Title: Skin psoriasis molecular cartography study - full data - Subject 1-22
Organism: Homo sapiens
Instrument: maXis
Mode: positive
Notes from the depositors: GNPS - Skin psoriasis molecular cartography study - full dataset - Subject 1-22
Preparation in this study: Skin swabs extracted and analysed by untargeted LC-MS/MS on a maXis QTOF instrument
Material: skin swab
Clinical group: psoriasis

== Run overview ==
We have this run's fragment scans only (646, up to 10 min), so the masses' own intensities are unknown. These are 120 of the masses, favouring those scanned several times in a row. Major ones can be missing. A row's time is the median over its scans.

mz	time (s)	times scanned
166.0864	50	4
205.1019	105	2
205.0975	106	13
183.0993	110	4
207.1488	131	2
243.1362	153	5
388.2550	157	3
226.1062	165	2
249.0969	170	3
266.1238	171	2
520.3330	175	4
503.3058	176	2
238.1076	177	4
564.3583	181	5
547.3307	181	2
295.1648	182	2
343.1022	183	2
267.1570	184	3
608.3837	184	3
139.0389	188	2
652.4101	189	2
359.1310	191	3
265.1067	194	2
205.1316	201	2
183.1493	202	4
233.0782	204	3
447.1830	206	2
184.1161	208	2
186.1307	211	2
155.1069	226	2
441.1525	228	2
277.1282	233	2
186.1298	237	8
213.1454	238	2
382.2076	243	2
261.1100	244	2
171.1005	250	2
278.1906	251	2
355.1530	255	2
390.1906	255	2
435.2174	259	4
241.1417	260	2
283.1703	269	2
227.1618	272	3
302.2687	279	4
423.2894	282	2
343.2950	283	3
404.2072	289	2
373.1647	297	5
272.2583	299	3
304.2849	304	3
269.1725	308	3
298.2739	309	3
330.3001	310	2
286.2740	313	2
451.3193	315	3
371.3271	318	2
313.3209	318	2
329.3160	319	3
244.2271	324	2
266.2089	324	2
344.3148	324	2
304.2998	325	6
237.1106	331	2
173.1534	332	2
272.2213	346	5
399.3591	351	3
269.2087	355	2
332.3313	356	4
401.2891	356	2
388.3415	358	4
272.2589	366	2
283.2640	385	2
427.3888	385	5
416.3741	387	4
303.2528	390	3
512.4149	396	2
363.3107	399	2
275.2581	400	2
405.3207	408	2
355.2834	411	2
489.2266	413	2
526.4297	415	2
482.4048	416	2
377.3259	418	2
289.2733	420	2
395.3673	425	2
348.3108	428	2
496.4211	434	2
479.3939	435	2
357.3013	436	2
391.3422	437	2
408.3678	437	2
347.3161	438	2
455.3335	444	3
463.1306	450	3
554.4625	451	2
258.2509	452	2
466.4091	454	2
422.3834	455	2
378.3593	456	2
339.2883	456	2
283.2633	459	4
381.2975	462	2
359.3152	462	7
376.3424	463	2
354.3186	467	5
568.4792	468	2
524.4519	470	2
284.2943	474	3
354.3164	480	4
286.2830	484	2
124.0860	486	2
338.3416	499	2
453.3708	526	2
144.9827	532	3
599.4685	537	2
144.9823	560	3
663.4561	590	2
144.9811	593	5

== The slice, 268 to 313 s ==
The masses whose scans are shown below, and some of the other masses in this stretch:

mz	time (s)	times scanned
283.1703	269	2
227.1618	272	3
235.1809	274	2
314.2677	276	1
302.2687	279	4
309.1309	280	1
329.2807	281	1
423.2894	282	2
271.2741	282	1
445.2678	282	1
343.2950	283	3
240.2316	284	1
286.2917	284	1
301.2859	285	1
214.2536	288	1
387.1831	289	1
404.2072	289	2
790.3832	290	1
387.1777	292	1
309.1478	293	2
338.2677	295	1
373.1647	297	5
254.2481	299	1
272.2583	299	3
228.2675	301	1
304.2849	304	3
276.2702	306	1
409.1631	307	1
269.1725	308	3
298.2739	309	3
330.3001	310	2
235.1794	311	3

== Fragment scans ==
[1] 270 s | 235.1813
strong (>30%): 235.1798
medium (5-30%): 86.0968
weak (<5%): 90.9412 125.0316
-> Best ion formula, uncertain: C14H23N2O+. Estimated probability 0.62.
Annotated peaks:
86.0968 C5H12N+
235.1798 C14H23N2O+ (precursor)

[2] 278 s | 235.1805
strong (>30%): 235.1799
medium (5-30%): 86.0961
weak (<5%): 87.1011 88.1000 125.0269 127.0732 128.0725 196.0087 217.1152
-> Likely formula C14H22N2O ([M+H]+, ion C14H23N2O+). Estimated probability 0.93.
Annotated peaks:
86.0961 C5H12N+
235.1799 C14H23N2O+ (precursor)

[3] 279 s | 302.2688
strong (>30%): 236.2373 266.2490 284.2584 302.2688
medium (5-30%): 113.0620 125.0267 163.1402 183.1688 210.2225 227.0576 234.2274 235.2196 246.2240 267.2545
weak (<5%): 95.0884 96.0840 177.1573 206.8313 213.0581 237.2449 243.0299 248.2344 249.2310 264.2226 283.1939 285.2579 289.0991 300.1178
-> Ion formula C17H36NO3+; adduct and structure open. A better scan would help confirm this. Estimated probability 0.90.
Chance of each structure for C17H35NO3 [M+H]+:
2-dodecyl-5-(hydroxymethyl)pyrrolidine-3,4-diol, CCCCCCCCCCCCC1NC(CO)C(O)C1O 12%
2-(hydroxymethyl)-6-undecylpiperidine-3,4-diol, CCCCCCCCCCCC1CC(O)C(O)C(CO)N1 7%
2-(1-hydroxytridecyl)pyrrolidine-3,4-diol, CCCCCCCCCCCCC(O)C1NCC(O)C1O 6%
something else 75%
Annotated peaks:
210.2225 C14H28N+ loss of C3H8O3
236.2373 C16H30N+
266.2490 C17H32NO+ loss of 2 H2O
284.2584 C17H34NO2+ loss of H2O
302.2688 C17H36NO3+ (precursor)

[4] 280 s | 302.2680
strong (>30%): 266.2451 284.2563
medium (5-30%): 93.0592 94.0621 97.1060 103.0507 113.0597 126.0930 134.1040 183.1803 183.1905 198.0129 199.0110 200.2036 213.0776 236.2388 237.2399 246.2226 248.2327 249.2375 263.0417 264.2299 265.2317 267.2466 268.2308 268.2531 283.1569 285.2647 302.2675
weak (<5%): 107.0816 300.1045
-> Best ion formula, uncertain: C17H36NO3+. A better scan would help confirm this.

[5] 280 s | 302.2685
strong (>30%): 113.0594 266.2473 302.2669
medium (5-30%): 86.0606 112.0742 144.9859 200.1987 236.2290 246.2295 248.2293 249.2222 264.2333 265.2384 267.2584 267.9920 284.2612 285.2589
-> Best ion formula, uncertain: C17H36NO3+. Estimated probability 0.82.
Chance of each structure for C17H35NO3 [M+H]+:
2-(hydroxymethyl)-6-undecylpiperidine-3,4-diol, CCCCCCCCCCCC1CC(O)C(O)C(CO)N1 9%
2-(1-hydroxytridecyl)pyrrolidine-3,4-diol, CCCCCCCCCCCCC(O)C1NCC(O)C1O 4%
2-dodecyl-5-(hydroxymethyl)pyrrolidine-3,4-diol, CCCCCCCCCCCCC1NC(CO)C(O)C1O 4%
something else 83%
Annotated peaks:
86.0606 C4H8NO+
113.0594 C6H9O2+
249.2222 C17H29O+ loss of 2 H2O + NH3
266.2473 C17H32NO+ loss of 2 H2O
302.2669 C17H36NO3+ (precursor)

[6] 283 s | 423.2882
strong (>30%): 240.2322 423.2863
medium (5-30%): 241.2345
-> [M+H]+ of C20H42N2O5S; probably CCCCCCCCCCCC(=O)NCCC[N+](C)(C)CC(O)CS(=O)(=O)[O-] or a near isomer. Estimated probability 0.77. Likely class: Fatty Acyls.
Annotated peaks:
240.2322 C15H30NO+
423.2863 C20H43N2O5S+ (precursor)

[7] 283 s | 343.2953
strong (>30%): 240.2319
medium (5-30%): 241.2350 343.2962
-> Ion formula C19H39N2O3+; adduct and structure open. Estimated probability 1.00. Likely class: Carboxylic acids and derivatives.
Annotated peaks:
240.2319 C15H30NO+
343.2962 C19H39N2O3+ (precursor)

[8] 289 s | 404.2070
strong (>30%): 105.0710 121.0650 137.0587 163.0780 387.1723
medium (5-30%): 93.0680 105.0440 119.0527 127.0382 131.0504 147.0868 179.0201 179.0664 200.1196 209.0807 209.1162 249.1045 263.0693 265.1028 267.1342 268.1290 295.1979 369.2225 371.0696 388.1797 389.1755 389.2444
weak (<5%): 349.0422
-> Best ion formula, uncertain: C22H30NO6+. A better scan would help confirm this. Estimated probability 0.79.
Chance of each structure for C22H26O6 [M+NH4]+:
Cc1ccc(C2OC3COC(c4ccc(C)cc4)OC3C(C(O)CO)O2)cc1 11%
something else 89%
Annotated peaks:
105.0710 C8H9+
121.0650 C8H9O+
127.0382 C6H7O3+
137.0587 C8H9O2+
209.0807 C11H13O4+
209.1162 C12H17O3+
268.1290 C14H20O5+•

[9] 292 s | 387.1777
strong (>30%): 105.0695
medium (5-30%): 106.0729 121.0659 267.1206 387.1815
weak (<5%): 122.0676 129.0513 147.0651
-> [M+H]+ of C22H26O6; best candidate, uncertain: Cc1ccc(C2OC3COC(c4ccc(C)cc4)OC3C(C(O)CO)O2)cc1. Estimated probability 0.63.
Chance of each structure for C22H26O6 [M+H]+:
Cc1ccc(C2OC3COC(c4ccc(C)cc4)OC3C(C(O)CO)O2)cc1 63%
Cc1ccccc1C1OC2COC(c3ccccc3C)OC2C(C(O)CO)O1 3%
something else 34%
Annotated peaks:
105.0695 C8H9+
121.0659 C8H9O+
147.0651 C6H11O4+
267.1206 C14H19O5+
387.1815 C22H27O6+ (precursor)

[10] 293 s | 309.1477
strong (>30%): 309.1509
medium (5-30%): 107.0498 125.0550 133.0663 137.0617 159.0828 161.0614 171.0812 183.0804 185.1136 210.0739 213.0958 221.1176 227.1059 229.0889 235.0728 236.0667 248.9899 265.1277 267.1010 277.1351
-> Best ion formula, uncertain: C20H21O3+.

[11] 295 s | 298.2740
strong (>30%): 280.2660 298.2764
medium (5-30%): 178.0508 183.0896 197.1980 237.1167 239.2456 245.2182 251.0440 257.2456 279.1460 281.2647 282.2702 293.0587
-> Ion formula C18H36NO2+; adduct and structure open.

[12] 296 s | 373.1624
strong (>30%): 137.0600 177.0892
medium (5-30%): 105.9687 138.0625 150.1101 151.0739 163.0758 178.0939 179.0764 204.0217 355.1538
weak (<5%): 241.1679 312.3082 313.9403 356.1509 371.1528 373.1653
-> Best ion formula, uncertain: C21H25O6+. Another ion of the same compound would help confirm this. Estimated probability 0.56.
Annotated peaks:
137.0600 C8H9O2+
163.0758 C10H11O2+
355.1538 C21H23O5+ loss of H2O
373.1653 C21H25O6+ (precursor)

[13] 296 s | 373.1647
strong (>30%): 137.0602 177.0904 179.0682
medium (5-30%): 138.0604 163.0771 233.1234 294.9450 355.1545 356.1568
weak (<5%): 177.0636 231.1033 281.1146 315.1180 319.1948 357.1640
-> Tetrahydrocurcumin, C21H24O6, [M+H]+, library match (level 2). SMILES O=C(CCc1ccc(O)c(OC)c1)CC(=O)CCc1ccc(O)c(OC)c1. Belongs to Diarylheptanoids.
Annotated peaks:
137.0602 C8H9O2+ (*Cc1ccc(O)c(OC)c1)
177.0904 C11H13O2+
355.1545 C21H23O5+ loss of H2O

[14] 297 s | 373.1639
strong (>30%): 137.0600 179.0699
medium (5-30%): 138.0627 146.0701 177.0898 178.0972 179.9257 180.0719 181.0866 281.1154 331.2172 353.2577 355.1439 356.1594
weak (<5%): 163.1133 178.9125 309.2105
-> [M+H]+ of C21H24O6; a weak lead is Tetrahydrocurcumin, COc1cc(CCC(=O)CC(=O)CCc2ccc(O)c(OC)c2)ccc1O or something close to it. Another ion of the same compound would help confirm this. Estimated probability 0.52.
Annotated peaks:
137.0600 C8H9O2+
177.0898 C11H13O2+
179.0699 C10H11O3+
181.0866 C10H13O3+
281.1154 C18H17O3+ loss of C3H8O3

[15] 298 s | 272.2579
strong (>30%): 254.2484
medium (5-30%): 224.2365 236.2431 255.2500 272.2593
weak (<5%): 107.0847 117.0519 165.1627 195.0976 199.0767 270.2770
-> Likely formula C16H33NO2 ([M+H]+, ion C16H34NO2+). A better scan would help confirm this. Estimated probability 0.92.
Annotated peaks:
224.2365 C15H30N+ loss of CH4O2
254.2484 C16H32NO+ loss of H2O
272.2593 C16H34NO2+ (precursor)

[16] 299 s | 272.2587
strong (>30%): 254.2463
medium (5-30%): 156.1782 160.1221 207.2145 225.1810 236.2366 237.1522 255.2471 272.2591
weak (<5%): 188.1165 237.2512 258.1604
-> Ion formula C16H34NO2+; adduct and structure open. A better scan would help confirm this. Estimated probability 0.96.
Chance of each structure for C16H33NO2 [M+H]+:
3-dehydrohexadecasphinganine, CCCCCCCCCCCCCC(=O)C(N)CO 18%
N-decyl-5-hydroxyhexanamide, CCCCCCCCCCNC(=O)CCCC(C)O 8%
something else 74%
Annotated peaks:
236.2366 C16H30N+ loss of 2 H2O
254.2463 C16H32NO+ loss of H2O
272.2591 C16H34NO2+ (precursor)

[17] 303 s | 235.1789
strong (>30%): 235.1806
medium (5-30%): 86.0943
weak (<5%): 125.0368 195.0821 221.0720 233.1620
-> Best ion formula, uncertain: C14H23N2O+.

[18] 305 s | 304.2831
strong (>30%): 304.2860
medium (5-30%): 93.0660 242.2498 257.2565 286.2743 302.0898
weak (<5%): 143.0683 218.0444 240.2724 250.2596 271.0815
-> Best ion formula, uncertain: C17H38NO3+.

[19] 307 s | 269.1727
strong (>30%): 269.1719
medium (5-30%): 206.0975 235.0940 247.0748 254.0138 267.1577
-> Ion formula C13H26NaO4+; adduct and structure open. Another ion of the same compound would help confirm this.

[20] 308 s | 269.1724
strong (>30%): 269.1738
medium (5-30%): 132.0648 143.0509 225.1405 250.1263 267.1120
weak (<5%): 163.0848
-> Ion formula C13H26NaO4+; adduct and structure open. Another ion of the same compound would help confirm this.

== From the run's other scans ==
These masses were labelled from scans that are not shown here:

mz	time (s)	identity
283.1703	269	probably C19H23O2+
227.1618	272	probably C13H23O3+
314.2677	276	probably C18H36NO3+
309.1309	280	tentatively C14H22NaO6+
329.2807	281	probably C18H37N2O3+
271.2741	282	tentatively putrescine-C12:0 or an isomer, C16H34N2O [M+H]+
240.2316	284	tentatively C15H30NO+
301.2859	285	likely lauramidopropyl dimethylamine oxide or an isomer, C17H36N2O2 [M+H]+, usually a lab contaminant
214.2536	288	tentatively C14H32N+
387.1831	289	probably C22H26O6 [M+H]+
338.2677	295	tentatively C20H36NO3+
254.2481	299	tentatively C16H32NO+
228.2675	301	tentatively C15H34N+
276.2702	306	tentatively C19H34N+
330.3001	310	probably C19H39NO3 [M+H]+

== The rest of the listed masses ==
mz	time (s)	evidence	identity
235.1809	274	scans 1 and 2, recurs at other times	probably C14H22N2O [M+H]+ (perhaps background, or a peak's tail)
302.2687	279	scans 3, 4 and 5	probably C17H36NO3+
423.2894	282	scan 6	likely CCCCCCCCCCCC(=O)NCCC[N+](C)(C)CC(O)CS(=O)(=O)[O-] or an isomer, C20H42N2O5S [M+H]+, usually a lab contaminant
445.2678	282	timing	probably [M+Na]+ of the molecule that gives 423.2894 (C20H42N2O5S), usually a lab contaminant
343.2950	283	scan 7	C19H39N2O3+
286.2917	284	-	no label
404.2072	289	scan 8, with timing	probably [M+NH4]+ of the molecule that gives 387.1777 (C22H26O6)
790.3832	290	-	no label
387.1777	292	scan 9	tentatively Cc1ccc(C2OC3COC(c4ccc(C)cc4)OC3C(C(O)CO)O2)cc1, C22H26O6 [M+H]+
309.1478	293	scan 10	tentatively C20H21O3+
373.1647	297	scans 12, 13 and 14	putatively Tetrahydrocurcumin, C21H24O6 [M+H]+
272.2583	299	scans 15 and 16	probably C16H33NO2 [M+H]+
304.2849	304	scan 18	tentatively C17H38NO3+
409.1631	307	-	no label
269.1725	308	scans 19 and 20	probably C13H26NaO4+
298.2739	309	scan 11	probably C18H36NO2+
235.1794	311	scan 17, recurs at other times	tentatively C14H23N2O+ (perhaps background, or a peak's tail)

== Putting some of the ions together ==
- At 282 s, 2 masses probably come from one molecule, likely CCCCCCCCCCCC(=O)NCCC[N+](C)(C)CC(O)CS(=O)(=O)[O-] or an isomer (C20H42N2O5S), usually a lab contaminant: 423.2894 [M+H]+ and 445.2678 [M+Na]+.
- At 292 s, 2 masses probably come from one molecule, tentatively Cc1ccc(C2OC3COC(c4ccc(C)cc4)OC3C(C(O)CO)O2)cc1 (C22H26O6): 387.1777 [M+H]+ and 404.2072 [M+NH4]+.